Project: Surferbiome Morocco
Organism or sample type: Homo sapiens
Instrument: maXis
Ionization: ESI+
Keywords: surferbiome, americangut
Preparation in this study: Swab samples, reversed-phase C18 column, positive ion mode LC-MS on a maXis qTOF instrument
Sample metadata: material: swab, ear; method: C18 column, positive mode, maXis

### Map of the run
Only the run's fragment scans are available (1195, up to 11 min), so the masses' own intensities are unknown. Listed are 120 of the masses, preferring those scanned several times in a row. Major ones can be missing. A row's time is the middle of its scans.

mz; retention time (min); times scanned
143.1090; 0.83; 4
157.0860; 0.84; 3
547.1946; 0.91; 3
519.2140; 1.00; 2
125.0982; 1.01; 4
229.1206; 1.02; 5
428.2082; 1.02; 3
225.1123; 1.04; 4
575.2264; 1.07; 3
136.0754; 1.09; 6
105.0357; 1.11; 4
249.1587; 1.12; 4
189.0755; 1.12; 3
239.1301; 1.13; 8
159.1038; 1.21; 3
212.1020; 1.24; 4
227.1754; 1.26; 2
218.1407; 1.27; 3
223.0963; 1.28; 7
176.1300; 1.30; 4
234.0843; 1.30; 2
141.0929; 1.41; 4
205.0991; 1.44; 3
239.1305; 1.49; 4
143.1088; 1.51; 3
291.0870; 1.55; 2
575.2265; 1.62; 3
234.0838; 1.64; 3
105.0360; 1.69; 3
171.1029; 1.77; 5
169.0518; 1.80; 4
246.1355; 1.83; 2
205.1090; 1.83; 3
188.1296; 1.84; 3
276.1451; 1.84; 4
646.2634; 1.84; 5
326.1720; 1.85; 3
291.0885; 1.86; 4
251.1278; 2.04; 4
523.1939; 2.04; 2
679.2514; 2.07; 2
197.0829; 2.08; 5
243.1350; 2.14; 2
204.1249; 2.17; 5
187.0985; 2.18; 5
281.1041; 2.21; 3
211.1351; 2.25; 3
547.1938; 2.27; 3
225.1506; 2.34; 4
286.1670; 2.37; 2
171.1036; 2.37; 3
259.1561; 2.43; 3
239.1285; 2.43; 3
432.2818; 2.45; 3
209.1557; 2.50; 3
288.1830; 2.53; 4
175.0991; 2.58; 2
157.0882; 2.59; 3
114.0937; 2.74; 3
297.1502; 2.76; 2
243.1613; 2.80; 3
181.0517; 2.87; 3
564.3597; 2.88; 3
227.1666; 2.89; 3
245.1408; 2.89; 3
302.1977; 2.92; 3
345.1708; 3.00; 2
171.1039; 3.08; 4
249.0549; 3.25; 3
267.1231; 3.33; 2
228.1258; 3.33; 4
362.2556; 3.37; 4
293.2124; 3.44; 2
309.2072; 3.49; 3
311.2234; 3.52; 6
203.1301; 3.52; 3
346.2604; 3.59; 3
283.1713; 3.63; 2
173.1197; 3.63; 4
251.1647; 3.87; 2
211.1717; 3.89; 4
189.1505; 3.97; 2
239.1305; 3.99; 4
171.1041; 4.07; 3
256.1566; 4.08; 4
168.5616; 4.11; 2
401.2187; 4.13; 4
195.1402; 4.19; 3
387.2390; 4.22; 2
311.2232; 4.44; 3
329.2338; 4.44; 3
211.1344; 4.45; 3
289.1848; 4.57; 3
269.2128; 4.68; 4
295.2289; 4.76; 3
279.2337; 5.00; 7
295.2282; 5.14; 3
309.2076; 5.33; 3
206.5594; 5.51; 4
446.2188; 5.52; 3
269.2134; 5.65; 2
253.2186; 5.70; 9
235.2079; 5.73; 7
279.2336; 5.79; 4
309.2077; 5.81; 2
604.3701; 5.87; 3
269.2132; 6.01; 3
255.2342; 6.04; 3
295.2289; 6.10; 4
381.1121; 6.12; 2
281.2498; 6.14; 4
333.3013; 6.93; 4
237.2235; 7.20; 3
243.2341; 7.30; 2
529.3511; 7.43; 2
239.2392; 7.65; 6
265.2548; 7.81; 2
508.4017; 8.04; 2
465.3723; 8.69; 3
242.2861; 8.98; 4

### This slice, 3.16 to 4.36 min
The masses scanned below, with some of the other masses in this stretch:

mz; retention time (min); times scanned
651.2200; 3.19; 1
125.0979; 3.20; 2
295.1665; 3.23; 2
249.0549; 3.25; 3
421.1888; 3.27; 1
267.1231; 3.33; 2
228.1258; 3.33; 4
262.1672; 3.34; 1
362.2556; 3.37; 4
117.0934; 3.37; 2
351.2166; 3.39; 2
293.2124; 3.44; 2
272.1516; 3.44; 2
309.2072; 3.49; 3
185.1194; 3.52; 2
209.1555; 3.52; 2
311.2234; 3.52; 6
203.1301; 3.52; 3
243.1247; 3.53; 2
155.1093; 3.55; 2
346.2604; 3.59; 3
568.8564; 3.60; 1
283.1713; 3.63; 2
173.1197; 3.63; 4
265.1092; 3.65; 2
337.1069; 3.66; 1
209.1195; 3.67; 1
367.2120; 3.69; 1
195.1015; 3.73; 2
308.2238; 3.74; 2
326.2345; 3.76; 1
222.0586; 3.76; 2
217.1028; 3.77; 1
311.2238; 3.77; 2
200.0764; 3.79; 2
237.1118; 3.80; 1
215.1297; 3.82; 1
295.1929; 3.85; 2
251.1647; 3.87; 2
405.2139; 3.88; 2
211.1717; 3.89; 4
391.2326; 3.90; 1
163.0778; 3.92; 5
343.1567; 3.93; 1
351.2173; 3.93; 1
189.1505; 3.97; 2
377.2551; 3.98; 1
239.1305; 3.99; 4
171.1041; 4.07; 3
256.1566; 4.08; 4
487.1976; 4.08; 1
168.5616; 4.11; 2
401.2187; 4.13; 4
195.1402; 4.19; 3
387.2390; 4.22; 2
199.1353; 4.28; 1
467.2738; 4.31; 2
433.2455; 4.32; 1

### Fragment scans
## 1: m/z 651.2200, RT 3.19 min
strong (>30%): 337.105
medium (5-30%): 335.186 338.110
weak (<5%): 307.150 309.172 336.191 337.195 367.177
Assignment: Likely Diethylene glycol dibenzoate, O=C(OCCOCCOC(=O)c1ccccc1)c1ccccc1 (C18H18O5, [2M+Na]+). This ion alone may not settle the call.

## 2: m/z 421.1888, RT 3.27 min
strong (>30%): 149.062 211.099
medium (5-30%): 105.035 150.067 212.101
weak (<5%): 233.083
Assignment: Fragments: 211.099 C11H15O4+, 149.062 C9H9O2+. The ion is C22H29O8+. Class: Benzene and substituted derivatives.

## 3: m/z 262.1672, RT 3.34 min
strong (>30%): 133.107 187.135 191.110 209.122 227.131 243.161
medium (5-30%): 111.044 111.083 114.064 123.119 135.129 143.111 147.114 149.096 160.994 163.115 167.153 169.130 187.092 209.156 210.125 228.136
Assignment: Best ion formula, uncertain: C12H24NO5+.

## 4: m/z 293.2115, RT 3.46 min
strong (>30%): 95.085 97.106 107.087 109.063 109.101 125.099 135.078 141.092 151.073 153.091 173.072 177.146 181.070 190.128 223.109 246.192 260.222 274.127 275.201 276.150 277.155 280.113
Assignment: Best ion formula, uncertain: C18H29O3+. This scan alone may not settle the call. Some main peaks are unassigned, so the spectrum may be mixed.

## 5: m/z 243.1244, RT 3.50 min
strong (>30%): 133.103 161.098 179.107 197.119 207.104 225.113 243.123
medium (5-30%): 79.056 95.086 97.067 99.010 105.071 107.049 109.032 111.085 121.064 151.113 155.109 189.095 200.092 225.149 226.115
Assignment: Assigned ions: 225.113 C12H17O4+, 179.107 C11H15O2+. Ion C12H19O5+, likely [M+H]+ of C12H18O5; structure open.

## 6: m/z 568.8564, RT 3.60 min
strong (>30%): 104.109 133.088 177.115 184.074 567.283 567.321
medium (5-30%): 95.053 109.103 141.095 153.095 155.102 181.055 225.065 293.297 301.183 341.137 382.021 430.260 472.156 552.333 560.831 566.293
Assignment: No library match. No confident formula. By mass alone: 109.103 C8H13+, 104.109 C5H14NO+. Often a marker: 104.109 (choline); isomers are possible.

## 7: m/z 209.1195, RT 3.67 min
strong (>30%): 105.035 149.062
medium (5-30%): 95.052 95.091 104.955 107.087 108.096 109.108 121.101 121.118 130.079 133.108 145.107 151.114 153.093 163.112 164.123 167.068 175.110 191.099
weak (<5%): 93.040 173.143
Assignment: Fragment formulas: 149.062 C9H9O2+, 105.035 C7H5O+. Ion C12H17O3+, likely [M+H]+ of C12H16O3; structure open.
Chance of each structure for C12H16O3 [M+H]+:
- 2-propan-2-yloxyethyl benzoate, CC(C)OCCOC(=O)c1ccccc1, p=0.29
- not listed, p=0.71

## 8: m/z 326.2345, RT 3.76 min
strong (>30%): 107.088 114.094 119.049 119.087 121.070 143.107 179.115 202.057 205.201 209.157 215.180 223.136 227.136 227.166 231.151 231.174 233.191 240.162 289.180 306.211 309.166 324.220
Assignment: Best ion formula, uncertain: C18H32NO4+.

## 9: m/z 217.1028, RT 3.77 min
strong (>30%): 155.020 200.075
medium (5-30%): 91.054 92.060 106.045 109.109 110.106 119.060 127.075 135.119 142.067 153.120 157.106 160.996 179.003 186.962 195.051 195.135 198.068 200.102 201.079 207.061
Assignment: The ion is C9H17N2O2S+. This scan alone may not settle the call. Some main peaks are unassigned, so the spectrum may be mixed.

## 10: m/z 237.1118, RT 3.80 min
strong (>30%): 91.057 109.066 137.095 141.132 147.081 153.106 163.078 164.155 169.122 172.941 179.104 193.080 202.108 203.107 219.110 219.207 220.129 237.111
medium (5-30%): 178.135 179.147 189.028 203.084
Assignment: The ion is C11H18NaO4+. This ion alone may not settle the call.

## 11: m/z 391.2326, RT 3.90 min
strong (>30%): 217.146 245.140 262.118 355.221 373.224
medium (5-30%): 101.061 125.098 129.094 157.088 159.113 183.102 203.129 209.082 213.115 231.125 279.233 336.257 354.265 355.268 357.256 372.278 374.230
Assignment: Best ion formula, uncertain: C19H35O8+.

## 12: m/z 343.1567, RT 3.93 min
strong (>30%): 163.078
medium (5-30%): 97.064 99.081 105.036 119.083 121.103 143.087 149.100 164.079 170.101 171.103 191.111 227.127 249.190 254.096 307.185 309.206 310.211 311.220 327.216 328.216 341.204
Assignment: Likely Di(propylene glycol) dibenzoate, CC(COCC(C)OC(=O)c1ccccc1)OC(=O)c1ccccc1 or a close isomer (C20H22O5, [M+H]+).
Chance of each structure for C20H22O5 [M+H]+:
- Di(propylene glycol) dibenzoate, CC(COCC(C)OC(=O)c1ccccc1)OC(=O)c1ccccc1, p=0.43
- 2-(2-benzoyloxypropoxy)propyl benzoate, CC(COC(=O)c1ccccc1)OCC(C)OC(=O)c1ccccc1, p=0.06
- not listed, p=0.51

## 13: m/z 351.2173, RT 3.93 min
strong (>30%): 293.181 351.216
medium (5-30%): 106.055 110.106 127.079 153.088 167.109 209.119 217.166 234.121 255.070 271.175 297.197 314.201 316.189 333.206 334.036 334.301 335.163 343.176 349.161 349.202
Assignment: Best ion formula, uncertain: C20H31O5+. This scan alone may not settle the call. Some main peaks are unassigned, so the spectrum may be mixed.

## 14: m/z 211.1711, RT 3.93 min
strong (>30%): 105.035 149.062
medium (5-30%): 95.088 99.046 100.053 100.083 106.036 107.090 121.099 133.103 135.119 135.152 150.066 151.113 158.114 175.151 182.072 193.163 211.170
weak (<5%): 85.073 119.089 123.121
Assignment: The ion is C13H23O2+. This scan alone may not settle the call. Some main peaks are unassigned, so the spectrum may be mixed.

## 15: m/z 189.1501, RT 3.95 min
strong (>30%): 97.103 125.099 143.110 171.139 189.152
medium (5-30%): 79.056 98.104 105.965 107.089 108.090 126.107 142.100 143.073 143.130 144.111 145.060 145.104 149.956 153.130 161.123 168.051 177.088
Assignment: Ion C10H21O3+, likely [M+H]+ of C10H20O3; structure open. This scan alone may not settle the call.
Chance of each structure for C10H20O3 [M+H]+:
- r-ethyl-3-hydroxyoctanoate, CCCCCC(O)CC(=O)OCC, p=0.07
- ethyl (2R,3S,4S)-3-hydroxy-2,4-dimethylhexanoate, CCOC(=O)C(C)C(O)C(C)CC, p=0.04
- not listed, p=0.89

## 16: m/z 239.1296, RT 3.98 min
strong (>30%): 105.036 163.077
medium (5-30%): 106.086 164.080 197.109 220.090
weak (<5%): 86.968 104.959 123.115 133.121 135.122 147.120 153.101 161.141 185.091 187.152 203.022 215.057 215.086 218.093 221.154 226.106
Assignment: Ion C13H19O4+, likely [M+H]+ of C13H18O4; structure open.

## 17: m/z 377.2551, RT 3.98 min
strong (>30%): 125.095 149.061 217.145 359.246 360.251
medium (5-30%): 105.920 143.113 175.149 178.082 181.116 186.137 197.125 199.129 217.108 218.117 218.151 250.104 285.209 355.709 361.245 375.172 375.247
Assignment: The ion is C19H37O7+. This scan alone may not settle the call.

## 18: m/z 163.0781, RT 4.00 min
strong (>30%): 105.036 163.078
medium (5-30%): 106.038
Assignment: The ion is C10H11O2+. This scan alone may not settle the call.
Chance of each structure for C10H10O2 [M+H]+:
- Benzoylacetone, CC(=O)CC(=O)c1ccccc1, p=0.37
- Allyl benzoate, C=CCOC(=O)c1ccccc1, p=0.16
- not listed, p=0.47

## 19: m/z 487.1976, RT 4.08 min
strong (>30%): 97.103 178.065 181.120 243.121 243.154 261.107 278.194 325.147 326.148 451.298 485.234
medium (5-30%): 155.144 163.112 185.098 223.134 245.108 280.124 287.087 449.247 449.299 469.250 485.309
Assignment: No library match. No confident formula. Precursor loses C6H10O5 to 325.147. By mass alone: 97.103 C7H13+.

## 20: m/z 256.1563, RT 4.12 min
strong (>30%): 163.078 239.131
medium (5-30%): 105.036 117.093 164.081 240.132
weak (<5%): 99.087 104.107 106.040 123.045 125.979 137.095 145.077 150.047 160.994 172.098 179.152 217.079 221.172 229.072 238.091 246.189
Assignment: Fragment formulas: 239.131 C13H19O4+, 163.078 C10H11O2+, 117.093 C6H13O2+, 105.036 C7H5O+. Ion C13H22NO4+, likely [M+NH4]+ of C13H18O4; structure open. Class: Benzene and substituted derivatives.

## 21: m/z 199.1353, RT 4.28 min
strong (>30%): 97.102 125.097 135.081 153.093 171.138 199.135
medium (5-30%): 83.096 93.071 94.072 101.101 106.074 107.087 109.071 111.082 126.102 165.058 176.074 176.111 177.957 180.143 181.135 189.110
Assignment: Fragment formulas: 125.097 C8H13O+, 97.102 C7H13+. The ion is C11H19O3+.

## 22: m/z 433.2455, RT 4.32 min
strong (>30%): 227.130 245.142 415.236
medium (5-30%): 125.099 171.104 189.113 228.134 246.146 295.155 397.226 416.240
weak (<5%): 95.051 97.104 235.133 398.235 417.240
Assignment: Peaks explained: 415.236 C21H35O8+, 245.142 C12H21O5+, 227.130 C12H19O4+, 171.104 C9H15O3+. Best ion formula, uncertain: C21H37O9+.

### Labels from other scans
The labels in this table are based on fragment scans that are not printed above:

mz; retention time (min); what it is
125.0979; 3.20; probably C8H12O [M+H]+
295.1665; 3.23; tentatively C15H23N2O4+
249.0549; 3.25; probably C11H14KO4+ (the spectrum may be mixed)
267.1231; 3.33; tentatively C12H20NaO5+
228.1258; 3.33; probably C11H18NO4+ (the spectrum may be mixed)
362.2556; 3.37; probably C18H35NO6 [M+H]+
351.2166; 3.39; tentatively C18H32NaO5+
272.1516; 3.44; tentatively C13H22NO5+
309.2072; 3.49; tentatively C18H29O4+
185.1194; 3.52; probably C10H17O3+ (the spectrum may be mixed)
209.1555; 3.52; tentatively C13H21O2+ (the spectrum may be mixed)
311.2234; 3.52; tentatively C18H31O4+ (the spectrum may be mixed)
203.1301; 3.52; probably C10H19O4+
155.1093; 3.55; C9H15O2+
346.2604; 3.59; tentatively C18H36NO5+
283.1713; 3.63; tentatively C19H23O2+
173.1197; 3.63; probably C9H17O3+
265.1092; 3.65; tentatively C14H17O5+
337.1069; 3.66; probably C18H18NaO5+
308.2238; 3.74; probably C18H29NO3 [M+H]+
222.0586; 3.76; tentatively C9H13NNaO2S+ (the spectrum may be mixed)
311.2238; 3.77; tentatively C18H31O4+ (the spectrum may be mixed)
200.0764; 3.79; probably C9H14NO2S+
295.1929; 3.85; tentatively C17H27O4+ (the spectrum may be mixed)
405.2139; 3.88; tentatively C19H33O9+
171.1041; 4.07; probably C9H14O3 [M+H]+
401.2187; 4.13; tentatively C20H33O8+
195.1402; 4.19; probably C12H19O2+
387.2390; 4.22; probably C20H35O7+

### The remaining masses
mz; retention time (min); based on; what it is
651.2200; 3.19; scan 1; likely Diethylene glycol dibenzoate, C18H18O5 [2M+Na]+, usually a lab contaminant
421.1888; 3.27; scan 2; C22H29O8+
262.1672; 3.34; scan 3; tentatively C12H24NO5+
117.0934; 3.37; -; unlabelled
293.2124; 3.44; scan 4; tentatively C18H29O3+ (the spectrum may be mixed)
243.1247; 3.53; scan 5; probably C12H18O5 [M+H]+
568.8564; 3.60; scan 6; unlabelled
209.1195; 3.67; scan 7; probably C12H16O3 [M+H]+
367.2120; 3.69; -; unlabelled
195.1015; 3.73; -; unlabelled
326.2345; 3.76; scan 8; tentatively C18H32NO4+
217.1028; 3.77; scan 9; probably C9H17N2O2S+ (the spectrum may be mixed)
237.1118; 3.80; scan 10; probably C11H18NaO4+
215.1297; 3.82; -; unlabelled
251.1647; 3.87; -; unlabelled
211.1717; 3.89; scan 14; probably C13H23O2+ (the spectrum may be mixed)
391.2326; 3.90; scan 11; tentatively C19H35O8+
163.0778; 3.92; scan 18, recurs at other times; probably C10H11O2+ (perhaps background, or a peak's tail)
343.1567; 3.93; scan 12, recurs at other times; likely Di(propylene glycol) dibenzoate or an isomer, C20H22O5 [M+H]+, usually a lab contaminant (perhaps background, or a peak's tail)
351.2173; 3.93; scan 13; tentatively C20H31O5+ (the spectrum may be mixed)
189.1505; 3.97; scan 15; probably C10H20O3 [M+H]+
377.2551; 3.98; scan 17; probably C19H37O7+
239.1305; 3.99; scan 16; probably C13H18O4 [M+H]+
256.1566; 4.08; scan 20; probably C13H18O4 [M+NH4]+
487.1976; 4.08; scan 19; unlabelled
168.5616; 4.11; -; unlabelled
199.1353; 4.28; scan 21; C11H19O3+
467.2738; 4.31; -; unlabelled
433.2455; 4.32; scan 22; tentatively C21H37O9+